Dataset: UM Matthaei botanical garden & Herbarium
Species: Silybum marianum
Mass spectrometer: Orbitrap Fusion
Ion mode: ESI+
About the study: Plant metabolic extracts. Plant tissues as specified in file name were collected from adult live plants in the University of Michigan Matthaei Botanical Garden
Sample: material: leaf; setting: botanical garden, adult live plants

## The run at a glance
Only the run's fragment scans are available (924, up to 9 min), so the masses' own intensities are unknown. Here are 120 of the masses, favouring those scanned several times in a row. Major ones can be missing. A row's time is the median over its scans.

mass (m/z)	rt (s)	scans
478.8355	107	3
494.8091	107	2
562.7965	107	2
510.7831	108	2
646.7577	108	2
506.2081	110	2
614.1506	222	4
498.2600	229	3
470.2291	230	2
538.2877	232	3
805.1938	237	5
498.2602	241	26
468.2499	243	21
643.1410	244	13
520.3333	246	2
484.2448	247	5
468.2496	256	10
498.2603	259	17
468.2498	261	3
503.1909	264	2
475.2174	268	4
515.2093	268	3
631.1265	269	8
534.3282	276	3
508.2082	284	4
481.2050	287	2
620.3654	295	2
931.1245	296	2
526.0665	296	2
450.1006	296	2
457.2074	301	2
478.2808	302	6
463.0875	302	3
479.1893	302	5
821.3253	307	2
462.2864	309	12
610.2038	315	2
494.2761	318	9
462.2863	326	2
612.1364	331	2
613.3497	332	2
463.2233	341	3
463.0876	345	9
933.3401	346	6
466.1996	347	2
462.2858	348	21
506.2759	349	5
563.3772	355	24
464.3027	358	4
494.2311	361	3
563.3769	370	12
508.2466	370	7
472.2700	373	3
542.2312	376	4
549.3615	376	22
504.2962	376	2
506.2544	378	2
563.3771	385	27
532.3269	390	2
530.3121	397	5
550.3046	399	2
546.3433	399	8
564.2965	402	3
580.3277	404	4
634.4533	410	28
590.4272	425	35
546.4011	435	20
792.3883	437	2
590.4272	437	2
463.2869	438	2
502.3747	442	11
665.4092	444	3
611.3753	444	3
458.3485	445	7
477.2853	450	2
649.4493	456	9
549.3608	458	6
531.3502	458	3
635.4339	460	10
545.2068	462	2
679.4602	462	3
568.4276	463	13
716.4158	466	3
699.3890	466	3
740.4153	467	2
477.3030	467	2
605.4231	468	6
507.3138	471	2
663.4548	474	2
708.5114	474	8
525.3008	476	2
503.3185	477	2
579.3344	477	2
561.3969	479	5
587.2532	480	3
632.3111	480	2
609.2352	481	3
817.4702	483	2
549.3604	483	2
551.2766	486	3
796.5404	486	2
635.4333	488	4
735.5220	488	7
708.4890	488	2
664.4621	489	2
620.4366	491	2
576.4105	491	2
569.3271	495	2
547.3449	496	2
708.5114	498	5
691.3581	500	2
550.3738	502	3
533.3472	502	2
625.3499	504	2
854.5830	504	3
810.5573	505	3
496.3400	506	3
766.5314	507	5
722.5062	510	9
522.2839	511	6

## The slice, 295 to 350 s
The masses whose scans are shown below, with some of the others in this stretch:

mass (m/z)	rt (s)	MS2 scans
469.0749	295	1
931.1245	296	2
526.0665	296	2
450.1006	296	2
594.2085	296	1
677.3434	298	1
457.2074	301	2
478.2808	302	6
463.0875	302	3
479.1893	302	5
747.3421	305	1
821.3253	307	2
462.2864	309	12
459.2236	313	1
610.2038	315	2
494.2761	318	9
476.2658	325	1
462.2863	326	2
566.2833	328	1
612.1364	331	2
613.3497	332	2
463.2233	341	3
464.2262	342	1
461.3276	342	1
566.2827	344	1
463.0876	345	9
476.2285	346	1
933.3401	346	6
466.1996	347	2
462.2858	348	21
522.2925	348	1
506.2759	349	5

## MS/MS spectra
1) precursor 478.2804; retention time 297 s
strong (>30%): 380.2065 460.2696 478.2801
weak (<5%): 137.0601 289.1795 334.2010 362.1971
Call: Best ion formula, uncertain: C26H40NO7+. Estimated probability 0.61.
Fragment ions:
m/z 362.1971 C20H28NO5+ (C6H12O2 lost)
m/z 380.2065 C20H30NO6+ (C6H10O lost)
m/z 460.2696 C26H38NO6+ (H2O lost)
m/z 478.2801 precursor

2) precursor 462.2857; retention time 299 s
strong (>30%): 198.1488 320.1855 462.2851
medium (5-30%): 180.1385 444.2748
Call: C26H40NO6+ fits the precursor's mass; [M+H]+ of C26H39NO6. Structure not assigned.
Fragment ions:
m/z 180.1385 C11H18NO+
m/z 198.1488 C11H20NO2+
m/z 320.1855 C18H26NO4+ (C8H14O2 lost)
m/z 444.2748 C26H38NO5+ (H2O lost)
m/z 462.2851 precursor

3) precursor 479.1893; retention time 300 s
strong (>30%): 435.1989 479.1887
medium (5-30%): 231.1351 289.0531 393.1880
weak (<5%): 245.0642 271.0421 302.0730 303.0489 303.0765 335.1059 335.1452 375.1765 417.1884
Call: Likely formula C22H32O10 ([M+Na]+, ion C22H32NaO10+). Estimated probability 0.95.
Structure candidates for C22H32O10 [M+Na]+, most likely first:
CC1=CC(=O)CC(C)(C)C1C=CC(C)OC1OC(COC(=O)CC(=O)O)C(O)C(O)C1O (in silico) (0.16)
not listed (0.84)
Fragment ions:
m/z 231.1351 C13H20NaO2+
m/z 271.0421 C9H12NaO8+
m/z 289.0531 C9H14NaO9+ (C13H18O lost)
m/z 303.0489 C13H12NaO7+ (C9H20O3 lost)
m/z 335.1452 C16H24NaO6+ (C6H8O4 lost)
m/z 393.1880 C19H30NaO7+ (C3H2O3 lost)
m/z 417.1884 C21H30NaO7+ (CH2O3 lost)
m/z 435.1989 C21H32NaO8+ (CO2 lost)
m/z 479.1887 precursor

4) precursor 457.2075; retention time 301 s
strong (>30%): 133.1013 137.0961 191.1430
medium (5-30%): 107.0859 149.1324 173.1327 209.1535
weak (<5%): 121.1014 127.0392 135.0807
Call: Elutes with scan 3, and together they fit one molecule, C22H32O10, as [M+Na]+ there and [M+H]+ here. That would make the ion C22H33O10+.
Fragment ions:
m/z 107.0859 C8H11+
m/z 133.1013 C10H13+
m/z 137.0961 C9H13O+
m/z 149.1324 C11H17+
m/z 173.1327 C13H17+
m/z 191.1430 C13H19O+
m/z 209.1535 C13H21O2+

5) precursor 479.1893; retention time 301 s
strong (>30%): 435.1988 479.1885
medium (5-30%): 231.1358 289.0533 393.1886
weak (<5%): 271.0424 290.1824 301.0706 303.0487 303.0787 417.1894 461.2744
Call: Likely formula C22H32O10 ([M+Na]+, ion C22H32NaO10+). Estimated probability 0.96.
Structure candidates for C22H32O10 [M+Na]+, most likely first:
CC1=CC(=O)CC(C)(C)C1C=CC(C)OC1OC(COC(=O)CC(=O)O)C(O)C(O)C1O (in silico) (0.16)
not listed (0.84)
Fragment ions:
m/z 231.1358 C13H20NaO2+
m/z 271.0424 C9H12NaO8+
m/z 289.0533 C9H14NaO9+ (C13H18O lost)
m/z 303.0487 C13H12NaO7+ (C9H20O3 lost)
m/z 393.1886 C19H30NaO7+ (C3H2O3 lost)
m/z 417.1894 C21H30NaO7+ (CH2O3 lost)
m/z 435.1988 C21H32NaO8+ (CO2 lost)
m/z 479.1885 precursor

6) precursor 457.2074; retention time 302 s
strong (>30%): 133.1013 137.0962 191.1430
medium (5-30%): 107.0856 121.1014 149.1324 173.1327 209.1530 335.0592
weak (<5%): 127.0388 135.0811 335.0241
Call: Comes out with scan 3, and the two masses fit one molecule, C22H32O10, as [M+Na]+ there and [M+H]+ here. That would make the ion C22H33O10+.
Structure candidates for C22H32O10 [M+H]+, most likely first:
CC1=CC(=O)CC(C)(C)C1C=CC(C)OC1OC(COC(=O)CC(=O)O)C(O)C(O)C1O (in silico) (0.19)
not listed (0.81)
Fragment ions:
m/z 107.0856 C8H11+
m/z 121.1014 C9H13+
m/z 127.0388 C6H7O3+
m/z 133.1013 C10H13+
m/z 135.0811 C9H11O+
m/z 137.0962 C9H13O+
m/z 149.1324 C11H17+
m/z 173.1327 C13H17+
m/z 191.1430 C13H19O+
m/z 209.1530 C13H21O2+

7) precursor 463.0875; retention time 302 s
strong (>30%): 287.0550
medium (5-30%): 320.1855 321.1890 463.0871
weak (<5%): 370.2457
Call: Tentatively Scutellarein-7-glucuronide, O=C(O)C1OC(Oc2cc3oc(-c4ccc(O)cc4)cc(=O)c3c(O)c2O)C(O)C(O)C1O or a related isomer (C21H18O12, [M+H]+). Estimated probability 0.66. Class: Flavonoids. This scan alone may not settle the call.
Fragment ions:
m/z 287.0550 C15H11O6+ (C6H8O6 lost)
m/z 463.0871 precursor

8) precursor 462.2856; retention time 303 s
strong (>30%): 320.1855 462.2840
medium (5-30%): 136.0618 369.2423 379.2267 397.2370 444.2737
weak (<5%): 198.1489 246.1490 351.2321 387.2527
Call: Ion C26H40NO6+; neutral C26H39NO6, RDBE 8; structure open.
Fragment ions:
m/z 198.1489 C11H20NO2+
m/z 320.1855 C18H26NO4+ (C8H14O2 lost)
m/z 351.2321 C24H31O2+
m/z 369.2423 C24H33O3+ (C2H7NO3 lost)
m/z 379.2267 C25H31O3+
m/z 397.2370 C25H33O4+
m/z 444.2737 C26H38NO5+ (H2O lost)
m/z 462.2840 precursor

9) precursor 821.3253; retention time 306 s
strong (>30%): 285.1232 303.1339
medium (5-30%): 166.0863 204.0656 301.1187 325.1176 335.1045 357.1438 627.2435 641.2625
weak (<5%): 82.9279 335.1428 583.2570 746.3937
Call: Likely formula C41H48N4O14 ([M+H]+, ion C41H49N4O14+). Estimated probability 0.98. Class: Tetrapyrroles and derivatives.
Structure candidates, most likely first:
COC(=O)C1C(=O)c2c([nH]c(Cc3[nH]c(C=O)c(C)c3CCOC3OC(CO)C(O)C(O)C3O)c2C)C1c1[nH]c(C=C2NC(=O)C(C3CO3)=C2C)c(C)c1CCC(=O)O as [M+H]+ (in silico) (0.10)
Ep-PxB-2, COC(=O)C1C(=O)c2c([nH]c(Cc3[nH]c(C=O)c(C)c3CCOC3OC(CO)C(O)C(O)C3O)c2C)C1c1[nH]c(C=C2NC(=O)C(C(O)CO)=C2C)c(C)c1CCC(=O)O as [M+H-H2O]+ (0.04)
COC(=O)C1C(=O)c2c([nH]c(Cc3[nH]c(C=O)c(C)c3CCOC3OC(CO)C=C(O)C3O)c2C)C1c1[nH]c(C=C2NC(=O)C(C(O)CO)=C2C)c(C)c1CCC(=O)O as [M+H]+ (in silico) (0.03)
not listed (0.83)
Fragment ions:
m/z 166.0863 C9H12NO2+
m/z 204.0656 C11H10NO3+
m/z 285.1232 C16H17N2O3+
m/z 301.1187 C16H17N2O4+
m/z 303.1339 C16H19N2O4+
m/z 325.1176 C18H17N2O4+
m/z 357.1438 C19H21N2O5+
m/z 641.2625 C35H37N4O8+ (C6H12O6 lost)

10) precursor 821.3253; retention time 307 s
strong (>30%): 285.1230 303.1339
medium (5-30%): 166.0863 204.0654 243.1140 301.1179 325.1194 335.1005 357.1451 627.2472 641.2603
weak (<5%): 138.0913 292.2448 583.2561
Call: Likely formula C41H48N4O14 ([M+H]+, ion C41H49N4O14+). Estimated probability 0.98. Class: Tetrapyrroles and derivatives.
Structure candidates, most likely first:
COC(=O)C1C(=O)c2c([nH]c(Cc3[nH]c(C=O)c(C)c3CCOC3OC(CO)C(O)C(O)C3O)c2C)C1c1[nH]c(C=C2NC(=O)C(C3CO3)=C2C)c(C)c1CCC(=O)O as [M+H]+ (in silico) (0.10)
Ep-PxB-2, COC(=O)C1C(=O)c2c([nH]c(Cc3[nH]c(C=O)c(C)c3CCOC3OC(CO)C(O)C(O)C3O)c2C)C1c1[nH]c(C=C2NC(=O)C(C(O)CO)=C2C)c(C)c1CCC(=O)O as [M+H-H2O]+ (0.04)
COC(=O)C1C(=O)c2c([nH]c(Cc3[nH]c(C=O)c(C)c3CCOC3OC(CO)C=C(O)C3O)c2C)C1c1[nH]c(C=C2NC(=O)C(C(O)CO)=C2C)c(C)c1CCC(=O)O as [M+H]+ (in silico) (0.03)
not listed (0.83)
Fragment ions:
m/z 138.0913 C8H12NO+
m/z 166.0863 C9H12NO2+
m/z 204.0654 C11H10NO3+
m/z 243.1140 C14H15N2O2+
m/z 285.1230 C16H17N2O3+
m/z 301.1179 C16H17N2O4+
m/z 303.1339 C16H19N2O4+
m/z 325.1194 C18H17N2O4+
m/z 357.1451 C19H21N2O5+

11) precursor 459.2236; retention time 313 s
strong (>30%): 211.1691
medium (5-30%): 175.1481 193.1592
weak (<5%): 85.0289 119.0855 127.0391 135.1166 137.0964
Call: The ion is C22H35O10+. Estimated probability 1.00. Class: Fatty Acyls.
Fragment ions:
m/z 85.0289 C4H5O2+
m/z 119.0855 C9H11+
m/z 175.1481 C13H19+
m/z 193.1592 C13H21O+
m/z 211.1691 C13H23O2+

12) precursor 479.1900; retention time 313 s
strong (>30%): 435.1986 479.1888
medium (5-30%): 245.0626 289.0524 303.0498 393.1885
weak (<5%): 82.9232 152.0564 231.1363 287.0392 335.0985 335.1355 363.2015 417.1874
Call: Likely formula C22H32O10 ([M+Na]+, ion C22H32NaO10+). Estimated probability 0.93.
Structure candidates for C22H32O10 [M+Na]+, most likely first:
CC1=CC(=O)CC(C)(C)C1C=CC(C)OC1OC(COC(=O)CC(=O)O)C(O)C(O)C1O (in silico) (0.16)
not listed (0.84)
Fragment ions:
m/z 231.1363 C13H20NaO2+
m/z 245.0626 C8H14NaO7+
m/z 287.0392 C11H11O9+ (C11H21NaO lost)
m/z 289.0524 C9H14NaO9+ (C13H18O lost)
m/z 335.0985 C13H19O10+ (C9H13Na lost)
m/z 335.1355 C14H23O9+ (C8H9NaO lost)
m/z 393.1885 C19H30NaO7+ (C3H2O3 lost)
m/z 417.1874 C21H30NaO7+ (CH2O3 lost)
m/z 435.1986 C21H32NaO8+ (CO2 lost)
m/z 479.1888 precursor

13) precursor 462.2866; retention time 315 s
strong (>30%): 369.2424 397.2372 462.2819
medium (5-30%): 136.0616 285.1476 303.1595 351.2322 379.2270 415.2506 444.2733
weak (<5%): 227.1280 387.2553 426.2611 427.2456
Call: Tentative formulas, best first: C26H40NO6+, score 0.79. Assuming C26H40NO6+: fragments: 444.2733 C26H38NO5+, 397.2372 C25H33O4+, 387.2553 C24H35O4+, 379.2270 C25H31O3+, 369.2424 C24H33O3+, 351.2322 C24H31O2+, 303.1595 C18H23O4+, 285.1476 C18H21O3+, 227.1280 C12H19O4+, 136.0616 C4H10NO4+.

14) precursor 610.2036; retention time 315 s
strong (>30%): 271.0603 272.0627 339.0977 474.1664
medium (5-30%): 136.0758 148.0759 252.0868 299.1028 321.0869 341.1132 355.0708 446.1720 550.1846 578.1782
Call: Losses from the precursor: CH4O to 578.1782. Small ions: 136.0758 C8H10NO+.

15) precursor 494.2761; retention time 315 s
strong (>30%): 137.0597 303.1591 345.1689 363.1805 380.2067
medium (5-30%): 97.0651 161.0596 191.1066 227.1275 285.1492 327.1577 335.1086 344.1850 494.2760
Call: Tentative formulas, best first: C26H40NO8+, score 0.82. Assuming C26H40NO8+: peaks explained: 380.2067 C20H30NO6+, 363.1805 C20H27O6+, 345.1689 C20H25O5+, 344.1850 C20H26NO4+, 303.1591 C18H23O4+, 285.1492 C18H21O3+, 227.1275 C12H19O4+, 191.1066 C12H15O2+, 161.0596 C10H9O2+, 137.0597 C8H9O2+, 97.0651 C6H9O+.

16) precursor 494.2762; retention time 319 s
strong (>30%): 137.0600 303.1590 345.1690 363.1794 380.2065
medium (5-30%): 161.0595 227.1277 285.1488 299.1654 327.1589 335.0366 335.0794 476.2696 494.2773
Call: Tentative formulas, best first: C26H40NO8+, score 0.72. Top candidate: [M+H]+ of C26H39NO8. Assuming C26H40NO8+: fragment formulas: 380.2065 C20H30NO6+, 363.1794 C20H27O6+, 345.1690 C20H25O5+, 303.1590 C18H23O4+, 299.1654 C19H23O3+, 285.1488 C18H21O3+, 227.1277 C12H19O4+, 161.0595 C10H9O2+, 137.0600 C8H9O2+.

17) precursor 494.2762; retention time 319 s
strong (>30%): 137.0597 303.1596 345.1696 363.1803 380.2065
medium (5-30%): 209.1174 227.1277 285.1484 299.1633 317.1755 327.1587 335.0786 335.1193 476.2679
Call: Losses from the precursor: H2O to 476.2679.

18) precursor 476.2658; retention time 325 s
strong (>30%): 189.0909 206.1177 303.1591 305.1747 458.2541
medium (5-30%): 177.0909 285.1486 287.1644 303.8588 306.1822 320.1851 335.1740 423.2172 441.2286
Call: Tentative formulas, best first: C26H38NO7+, score 0.78. Top candidate: [M+H]+ of C26H37NO7. Assuming C26H38NO7+: peaks explained: 458.2541 C26H36NO6+, 441.2286 C26H33O6+, 423.2172 C26H31O5+, 320.1851 C18H26NO4+, 305.1747 C18H25O4+, 303.1591 C18H23O4+, 287.1644 C18H23O3+, 285.1486 C18H21O3+, 206.1177 C12H16NO2+, 189.0909 C12H13O2+, 177.0909 C11H13O2+. Losses from the precursor: H2O to 458.2541, H2O + NH3 to 441.2286.

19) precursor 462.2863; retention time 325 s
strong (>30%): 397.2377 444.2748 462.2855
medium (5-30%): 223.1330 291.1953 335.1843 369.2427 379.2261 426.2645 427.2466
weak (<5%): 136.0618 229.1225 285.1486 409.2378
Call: Best ion formula, uncertain: C26H40NO6+. This scan alone may not settle the call. Estimated probability 0.80.
Fragment ions:
m/z 223.1330 C13H19O3+
m/z 229.1225 C15H17O2+
m/z 285.1486 C18H21O3+ (C8H19NO3 lost)
m/z 291.1953 C18H27O3+ (C8H13NO3 lost)
m/z 335.1843 C19H27O5+ (C7H13NO lost)
m/z 369.2427 C24H33O3+ (C2H7NO3 lost)
m/z 379.2261 C25H31O3+
m/z 397.2377 C25H33O4+
m/z 409.2378 C26H33O4+ (2 H2O + NH3 lost)
m/z 426.2645 C26H36NO4+ (2 H2O lost)
m/z 427.2466 C26H35O5+ (H2O + NH3 lost)
m/z 444.2748 C26H38NO5+ (H2O lost)
m/z 462.2855 precursor

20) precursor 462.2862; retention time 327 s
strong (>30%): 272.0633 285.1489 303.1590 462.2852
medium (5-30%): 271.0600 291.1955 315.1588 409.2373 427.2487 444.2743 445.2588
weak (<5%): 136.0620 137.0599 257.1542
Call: Best ion formula, uncertain: C26H40NO6+. Estimated probability 0.82.
Fragment ions:
m/z 137.0599 C8H9O2+
m/z 257.1542 C17H21O2+
m/z 285.1489 C18H21O3+ (C8H19NO3 lost)
m/z 291.1955 C18H27O3+ (C8H13NO3 lost)
m/z 303.1590 C18H23O4+ (C8H17NO2 lost)
m/z 315.1588 C19H23O4+ (C7H17NO2 lost)
m/z 409.2373 C26H33O4+ (2 H2O + NH3 lost)
m/z 427.2487 C26H35O5+ (H2O + NH3 lost)
m/z 444.2743 C26H38NO5+ (H2O lost)
m/z 445.2588 C26H37O6+ (NH3 lost)
m/z 462.2852 precursor

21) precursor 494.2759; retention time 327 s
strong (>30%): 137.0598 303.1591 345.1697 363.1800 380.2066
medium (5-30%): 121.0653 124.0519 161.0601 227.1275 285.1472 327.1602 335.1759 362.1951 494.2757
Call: Small ions: 121.0653 C8H9O+.

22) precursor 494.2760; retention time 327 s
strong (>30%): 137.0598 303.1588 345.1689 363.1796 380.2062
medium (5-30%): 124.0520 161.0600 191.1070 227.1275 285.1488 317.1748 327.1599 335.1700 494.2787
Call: Tentative formulas, best first: C26H40NO8+, score 0.52. Assuming C26H40NO8+: fragments: 380.2062 C20H30NO6+, 363.1796 C20H27O6+, 345.1689 C20H25O5+, 335.1700 C15H27O8+, 317.1748 C19H25O4+, 303.1588 C18H23O4+, 285.1488 C18H21O3+, 227.1275 C12H19O4+, 191.1070 C12H15O2+, 161.0600 C10H9O2+, 137.0598 C8H9O2+.

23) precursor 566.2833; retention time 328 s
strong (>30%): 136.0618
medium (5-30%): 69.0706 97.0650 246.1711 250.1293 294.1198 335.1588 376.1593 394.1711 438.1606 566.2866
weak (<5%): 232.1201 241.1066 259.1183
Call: Best ion formula, uncertain: C25H44NO13+. This scan alone may not settle the call.

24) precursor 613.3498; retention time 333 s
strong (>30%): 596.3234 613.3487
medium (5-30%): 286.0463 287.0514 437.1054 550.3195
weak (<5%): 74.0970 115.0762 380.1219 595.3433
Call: Tentative formulas, best first: C34H49N2O8+, score 0.35. Losses from the precursor: NH3 to 596.3234. Small ions: 115.0762 C6H11O2+, 74.0970 C4H12N+.

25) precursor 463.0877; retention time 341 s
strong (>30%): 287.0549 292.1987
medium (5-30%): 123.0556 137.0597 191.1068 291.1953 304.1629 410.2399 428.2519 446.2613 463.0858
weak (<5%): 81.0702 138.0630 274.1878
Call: The ion is C21H19O12+. Estimated probability 0.94.
Structure candidates, most likely first:
Scutellarein-7-glucuronide, O=C(O)C1OC(Oc2cc3oc(-c4ccc(O)cc4)cc(=O)c3c(O)c2O)C(O)C(O)C1O as [M+H]+ (0.17)
Luteolin 7-glucuronide, O=C(O)C1OC(Oc2cc(O)c3c(=O)cc(-c4ccc(O)c(O)c4)oc3c2)C(O)C(O)C1O as [M+H]+ (0.13)
O=C(O)C1OC(Oc2cc3c(O)cc(O)cc3[o+]c2-c2ccc(O)c(O)c2)C(O)C(O)C1O as [M]+ (0.07)
O=C(O)C1OC(Oc2cc(O)c3cc(O)c(-c4ccc(O)c(O)c4)[o+]c3c2)C(O)C(O)C1O as [M]+ (0.06)
not listed (0.57)
Fragment ions:
m/z 137.0597 C8H9O2+
m/z 287.0549 C15H11O6+ (C6H8O6 lost)
m/z 463.0858 precursor

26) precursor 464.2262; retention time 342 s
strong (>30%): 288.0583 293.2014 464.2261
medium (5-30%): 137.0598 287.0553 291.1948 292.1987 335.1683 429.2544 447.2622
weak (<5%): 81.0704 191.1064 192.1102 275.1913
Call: Best ion formula, uncertain: C24H34NO8+. This scan alone may not settle the call.

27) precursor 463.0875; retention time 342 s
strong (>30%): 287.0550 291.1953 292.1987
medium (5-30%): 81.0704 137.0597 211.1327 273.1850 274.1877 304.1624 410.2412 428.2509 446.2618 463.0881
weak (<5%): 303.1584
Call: The ion is C21H19O12+.

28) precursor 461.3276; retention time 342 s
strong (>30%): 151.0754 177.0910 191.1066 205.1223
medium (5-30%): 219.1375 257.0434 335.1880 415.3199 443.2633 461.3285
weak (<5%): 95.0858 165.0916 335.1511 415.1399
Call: The ion is C28H45O5+. Estimated probability 1.00.
Structure candidates for C28H44O5 [M+H]+, most likely first:
COc1c(C)cc(O)cc1CC=C(C)CCC=C(C)CCC(O)C1(C)CCC(C(C)(C)O)O1 (0.10)
Cc1c(O)cc2c(c1C)OC(C)(CCCC(C)CCCC(C)CCC1OC1(C)C(=O)O)CC2 (in silico) (0.09)
CC(=O)Oc1cc(C)c2c(c1)CCC(C)(CCC(C)CCCC(CCCC(C)C)C(=O)O)O2 (0.04)
not listed (0.77)
Fragment ions:
m/z 151.0754 C9H11O2+
m/z 177.0910 C11H13O2+
m/z 191.1066 C12H15O2+
m/z 205.1223 C13H17O2+
m/z 219.1375 C14H19O2+
m/z 415.3199 C27H43O3+ (CH2O2 lost)
m/z 461.3285 precursor

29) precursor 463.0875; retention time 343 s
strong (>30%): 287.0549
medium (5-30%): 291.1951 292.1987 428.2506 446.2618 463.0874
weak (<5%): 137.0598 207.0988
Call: The ion is C21H19O12+. Estimated probability 0.94. Class: Flavonoids.
Structure candidates, most likely first:
Scutellarein-7-glucuronide, O=C(O)C1OC(Oc2cc3oc(-c4ccc(O)cc4)cc(=O)c3c(O)c2O)C(O)C(O)C1O as [M+H]+ (0.17)
Luteolin 7-glucuronide, O=C(O)C1OC(Oc2cc(O)c3c(=O)cc(-c4ccc(O)c(O)c4)oc3c2)C(O)C(O)C1O as [M+H]+ (0.13)
O=C(O)C1OC(Oc2cc3c(O)cc(O)cc3[o+]c2-c2ccc(O)c(O)c2)C(O)C(O)C1O as [M]+ (0.07)
O=C(O)C1OC(Oc2cc(O)c3cc(O)c(-c4ccc(O)c(O)c4)[o+]c3c2)C(O)C(O)C1O as [M]+ (0.06)
not listed (0.57)
Fragment ions:
m/z 287.0549 C15H11O6+ (C6H8O6 lost)
m/z 463.0874 precursor

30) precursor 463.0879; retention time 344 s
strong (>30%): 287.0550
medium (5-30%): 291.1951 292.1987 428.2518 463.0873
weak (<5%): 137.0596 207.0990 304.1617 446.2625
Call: The ion is C21H19O12+. Estimated probability 0.94. Class: Flavonoids.
Structure candidates, most likely first:
Scutellarein-7-glucuronide, O=C(O)C1OC(Oc2cc3oc(-c4ccc(O)cc4)cc(=O)c3c(O)c2O)C(O)C(O)C1O as [M+H]+ (0.17)
Luteolin 7-glucuronide, O=C(O)C1OC(Oc2cc(O)c3c(=O)cc(-c4ccc(O)c(O)c4)oc3c2)C(O)C(O)C1O as [M+H]+ (0.13)
O=C(O)C1OC(Oc2cc3c(O)cc(O)cc3[o+]c2-c2ccc(O)c(O)c2)C(O)C(O)C1O as [M]+ (0.07)
O=C(O)C1OC(Oc2cc(O)c3cc(O)c(-c4ccc(O)c(O)c4)[o+]c3c2)C(O)C(O)C1O as [M]+ (0.06)
not listed (0.57)
Fragment ions:
m/z 137.0596 C8H9O2+
m/z 287.0550 C15H11O6+ (C6H8O6 lost)
m/z 463.0873 precursor

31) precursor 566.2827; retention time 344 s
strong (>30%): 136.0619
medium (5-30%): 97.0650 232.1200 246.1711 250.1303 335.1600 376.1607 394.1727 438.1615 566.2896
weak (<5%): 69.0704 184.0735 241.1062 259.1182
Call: Best ion formula, uncertain: C25H44NO13+. This scan alone may not settle the call.

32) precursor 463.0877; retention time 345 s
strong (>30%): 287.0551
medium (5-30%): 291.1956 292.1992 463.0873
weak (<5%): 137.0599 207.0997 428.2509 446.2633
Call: The ion is C21H19O12+. Estimated probability 0.94. Class: Flavonoids.
Structure candidates, most likely first:
Scutellarein-7-glucuronide, O=C(O)C1OC(Oc2cc3oc(-c4ccc(O)cc4)cc(=O)c3c(O)c2O)C(O)C(O)C1O as [M+H]+ (0.17)
Luteolin 7-glucuronide, O=C(O)C1OC(Oc2cc(O)c3c(=O)cc(-c4ccc(O)c(O)c4)oc3c2)C(O)C(O)C1O as [M+H]+ (0.13)
O=C(O)C1OC(Oc2cc3c(O)cc(O)cc3[o+]c2-c2ccc(O)c(O)c2)C(O)C(O)C1O as [M]+ (0.07)
O=C(O)C1OC(Oc2cc(O)c3cc(O)c(-c4ccc(O)c(O)c4)[o+]c3c2)C(O)C(O)C1O as [M]+ (0.06)
not listed (0.57)
Fragment ions:
m/z 287.0551 C15H11O6+ (C6H8O6 lost)
m/z 463.0873 precursor

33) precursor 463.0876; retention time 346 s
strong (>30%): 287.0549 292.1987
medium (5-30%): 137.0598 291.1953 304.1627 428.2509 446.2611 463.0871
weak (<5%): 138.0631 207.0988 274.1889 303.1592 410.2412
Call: The ion is C21H19O12+. Estimated probability 0.94. Class: Flavonoids.
Structure candidates, most likely first:
Scutellarein-7-glucuronide, O=C(O)C1OC(Oc2cc3oc(-c4ccc(O)cc4)cc(=O)c3c(O)c2O)C(O)C(O)C1O as [M+H]+ (0.17)
Luteolin 7-glucuronide, O=C(O)C1OC(Oc2cc(O)c3c(=O)cc(-c4ccc(O)c(O)c4)oc3c2)C(O)C(O)C1O as [M+H]+ (0.13)
O=C(O)C1OC(Oc2cc3c(O)cc(O)cc3[o+]c2-c2ccc(O)c(O)c2)C(O)C(O)C1O as [M]+ (0.07)
O=C(O)C1OC(Oc2cc(O)c3cc(O)c(-c4ccc(O)c(O)c4)[o+]c3c2)C(O)C(O)C1O as [M]+ (0.06)
not listed (0.57)
Fragment ions:
m/z 137.0598 C8H9O2+
m/z 287.0549 C15H11O6+ (C6H8O6 lost)
m/z 463.0871 precursor

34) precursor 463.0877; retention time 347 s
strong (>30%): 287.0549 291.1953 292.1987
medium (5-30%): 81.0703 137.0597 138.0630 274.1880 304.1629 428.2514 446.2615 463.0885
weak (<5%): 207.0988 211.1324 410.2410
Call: The ion is C21H19O12+.

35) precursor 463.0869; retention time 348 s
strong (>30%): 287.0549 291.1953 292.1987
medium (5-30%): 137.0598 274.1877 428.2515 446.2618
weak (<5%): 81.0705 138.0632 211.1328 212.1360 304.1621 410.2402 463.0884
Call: The ion is C21H19O12+.

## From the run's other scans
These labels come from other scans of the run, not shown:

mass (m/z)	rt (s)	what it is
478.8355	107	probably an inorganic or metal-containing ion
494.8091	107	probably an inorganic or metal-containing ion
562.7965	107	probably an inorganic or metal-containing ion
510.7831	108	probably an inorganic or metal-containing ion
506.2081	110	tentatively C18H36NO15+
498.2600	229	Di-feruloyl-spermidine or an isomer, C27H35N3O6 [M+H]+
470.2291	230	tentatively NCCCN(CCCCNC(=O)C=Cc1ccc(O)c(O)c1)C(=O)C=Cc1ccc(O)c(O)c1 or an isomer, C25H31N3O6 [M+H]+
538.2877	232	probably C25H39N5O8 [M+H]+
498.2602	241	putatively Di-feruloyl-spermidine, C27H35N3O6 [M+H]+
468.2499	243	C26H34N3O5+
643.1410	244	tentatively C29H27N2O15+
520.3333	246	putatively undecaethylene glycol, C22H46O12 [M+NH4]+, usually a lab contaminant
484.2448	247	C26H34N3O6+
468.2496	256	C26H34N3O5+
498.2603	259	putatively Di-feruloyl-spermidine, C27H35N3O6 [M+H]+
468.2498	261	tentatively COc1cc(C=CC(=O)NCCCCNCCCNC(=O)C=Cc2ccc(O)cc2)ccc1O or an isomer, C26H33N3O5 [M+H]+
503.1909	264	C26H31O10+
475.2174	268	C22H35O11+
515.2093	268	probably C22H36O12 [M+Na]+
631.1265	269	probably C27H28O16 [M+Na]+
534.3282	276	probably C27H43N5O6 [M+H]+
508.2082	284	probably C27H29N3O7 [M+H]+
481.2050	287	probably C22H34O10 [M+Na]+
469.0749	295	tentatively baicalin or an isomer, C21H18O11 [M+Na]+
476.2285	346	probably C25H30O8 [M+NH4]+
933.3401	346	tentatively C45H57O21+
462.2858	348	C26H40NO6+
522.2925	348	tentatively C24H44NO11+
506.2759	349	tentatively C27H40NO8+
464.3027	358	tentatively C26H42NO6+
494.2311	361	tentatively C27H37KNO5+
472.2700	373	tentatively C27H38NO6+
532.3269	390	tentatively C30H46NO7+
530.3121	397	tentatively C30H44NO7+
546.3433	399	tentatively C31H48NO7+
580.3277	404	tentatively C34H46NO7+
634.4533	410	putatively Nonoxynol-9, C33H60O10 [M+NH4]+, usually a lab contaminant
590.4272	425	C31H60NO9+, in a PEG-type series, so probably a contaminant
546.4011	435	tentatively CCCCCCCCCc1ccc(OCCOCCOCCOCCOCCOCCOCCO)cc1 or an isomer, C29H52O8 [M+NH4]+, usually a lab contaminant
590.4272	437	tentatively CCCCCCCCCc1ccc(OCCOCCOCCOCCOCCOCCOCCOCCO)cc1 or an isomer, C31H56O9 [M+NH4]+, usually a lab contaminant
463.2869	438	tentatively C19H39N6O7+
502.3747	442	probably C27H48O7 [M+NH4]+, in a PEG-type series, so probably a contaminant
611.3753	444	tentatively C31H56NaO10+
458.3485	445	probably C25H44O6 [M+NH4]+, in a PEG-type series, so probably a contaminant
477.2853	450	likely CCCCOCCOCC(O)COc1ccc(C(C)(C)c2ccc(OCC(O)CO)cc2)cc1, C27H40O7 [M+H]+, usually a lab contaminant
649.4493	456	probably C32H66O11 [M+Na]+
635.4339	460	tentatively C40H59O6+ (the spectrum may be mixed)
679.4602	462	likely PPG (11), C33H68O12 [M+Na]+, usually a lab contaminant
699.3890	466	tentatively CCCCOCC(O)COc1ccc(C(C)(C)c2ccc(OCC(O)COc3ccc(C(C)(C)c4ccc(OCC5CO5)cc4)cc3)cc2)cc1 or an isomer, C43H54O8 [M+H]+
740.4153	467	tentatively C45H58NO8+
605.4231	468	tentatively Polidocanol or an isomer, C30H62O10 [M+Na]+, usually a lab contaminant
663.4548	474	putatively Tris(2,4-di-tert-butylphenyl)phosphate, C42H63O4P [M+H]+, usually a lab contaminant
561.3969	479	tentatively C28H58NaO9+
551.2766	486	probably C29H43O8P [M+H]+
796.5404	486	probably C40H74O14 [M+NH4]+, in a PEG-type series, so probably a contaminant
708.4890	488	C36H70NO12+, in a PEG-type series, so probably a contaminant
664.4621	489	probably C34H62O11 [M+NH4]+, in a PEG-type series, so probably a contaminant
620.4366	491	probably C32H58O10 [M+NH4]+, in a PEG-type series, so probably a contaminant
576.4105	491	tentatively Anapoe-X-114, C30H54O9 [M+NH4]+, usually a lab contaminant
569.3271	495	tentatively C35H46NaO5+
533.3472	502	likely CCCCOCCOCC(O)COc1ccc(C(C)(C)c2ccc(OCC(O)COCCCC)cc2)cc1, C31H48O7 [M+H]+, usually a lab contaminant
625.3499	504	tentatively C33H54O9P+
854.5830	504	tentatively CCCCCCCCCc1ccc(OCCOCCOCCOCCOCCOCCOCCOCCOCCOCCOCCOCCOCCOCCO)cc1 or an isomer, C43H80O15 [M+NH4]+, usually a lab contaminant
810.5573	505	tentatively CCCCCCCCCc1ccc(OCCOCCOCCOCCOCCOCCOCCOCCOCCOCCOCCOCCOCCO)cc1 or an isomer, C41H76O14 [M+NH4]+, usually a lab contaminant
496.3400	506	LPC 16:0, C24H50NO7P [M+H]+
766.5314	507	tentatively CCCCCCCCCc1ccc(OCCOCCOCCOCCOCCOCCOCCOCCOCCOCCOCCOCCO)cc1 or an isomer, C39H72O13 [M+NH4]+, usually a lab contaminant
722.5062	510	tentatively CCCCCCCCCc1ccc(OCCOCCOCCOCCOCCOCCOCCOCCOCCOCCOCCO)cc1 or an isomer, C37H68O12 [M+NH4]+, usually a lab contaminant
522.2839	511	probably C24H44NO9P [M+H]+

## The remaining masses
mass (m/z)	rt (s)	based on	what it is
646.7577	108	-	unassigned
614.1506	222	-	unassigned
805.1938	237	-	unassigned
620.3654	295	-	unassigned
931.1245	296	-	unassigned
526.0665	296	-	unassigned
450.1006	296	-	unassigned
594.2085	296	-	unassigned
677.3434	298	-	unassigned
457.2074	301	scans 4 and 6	probably C22H32O10 [M+H]+
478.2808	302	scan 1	tentatively C26H40NO7+
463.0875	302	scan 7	tentatively Scutellarein-7-glucuronide or an isomer, C21H18O12 [M+H]+
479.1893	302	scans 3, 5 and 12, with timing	probably [M+Na]+ of the molecule that gives 457.2074 (C22H32O10)
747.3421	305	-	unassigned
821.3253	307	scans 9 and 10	probably C41H48N4O14 [M+H]+
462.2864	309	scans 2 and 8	probably C26H39NO6 [M+H]+
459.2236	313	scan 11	C22H35O10+
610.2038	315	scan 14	unassigned
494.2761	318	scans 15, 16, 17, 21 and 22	unassigned
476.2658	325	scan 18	unassigned
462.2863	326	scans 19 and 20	tentatively C26H40NO6+
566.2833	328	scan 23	tentatively C25H44NO13+
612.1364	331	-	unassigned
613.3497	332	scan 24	unassigned
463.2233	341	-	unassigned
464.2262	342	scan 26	tentatively C24H34NO8+
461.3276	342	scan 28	C28H45O5+
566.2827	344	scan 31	tentatively C25H44NO13+
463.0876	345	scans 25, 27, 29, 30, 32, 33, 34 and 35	C21H19O12+
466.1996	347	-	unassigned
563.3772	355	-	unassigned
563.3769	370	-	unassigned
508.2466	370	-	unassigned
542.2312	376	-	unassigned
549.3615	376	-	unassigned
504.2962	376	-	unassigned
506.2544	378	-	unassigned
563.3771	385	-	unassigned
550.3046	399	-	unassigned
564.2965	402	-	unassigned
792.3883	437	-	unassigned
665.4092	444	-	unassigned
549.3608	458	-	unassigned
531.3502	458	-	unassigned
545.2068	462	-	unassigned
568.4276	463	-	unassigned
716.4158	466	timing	probably [M+NH4]+ of the molecule that gives 699.3890 (C43H54O8)
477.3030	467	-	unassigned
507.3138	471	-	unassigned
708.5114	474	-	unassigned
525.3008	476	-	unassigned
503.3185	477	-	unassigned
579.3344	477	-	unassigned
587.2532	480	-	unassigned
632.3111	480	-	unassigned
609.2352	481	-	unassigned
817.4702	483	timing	probably [M+K]+ of the molecule that gives 796.5404 (C40H74O14), in a PEG-type series, so probably a contaminant
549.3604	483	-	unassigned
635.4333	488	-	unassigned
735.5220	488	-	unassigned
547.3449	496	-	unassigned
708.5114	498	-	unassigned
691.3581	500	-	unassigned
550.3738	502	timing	probably [M+NH4]+ of the molecule that gives 533.3472 (C31H48O7), usually a lab contaminant

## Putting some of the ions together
- At 301 s, 2 masses probably come from one molecule, C22H32O10: 457.2074 [M+H]+ and 479.1893 [M+Na]+.
- At 466 s, 2 masses probably come from one molecule, tentatively CCCCOCC(O)COc1ccc(C(C)(C)c2ccc(OCC(O)COc3ccc(C(C)(C)c4ccc(OCC5CO5)cc4)cc3)cc2)cc1 or an isomer (C43H54O8): 699.3890 [M+H]+ and 716.4158 [M+NH4]+.
- At 486 s, 2 masses probably come from one molecule, C40H74O14, in a PEG-type series, so probably a contaminant: 796.5404 [M+NH4]+ and 817.4702 [M+K]+.
- At 502 s, 2 masses probably come from one molecule, likely CCCCOCCOCC(O)COc1ccc(C(C)(C)c2ccc(OCC(O)COCCCC)cc2)cc1 (C31H48O7), usually a lab contaminant: 533.3472 [M+H]+ and 550.3738 [M+NH4]+.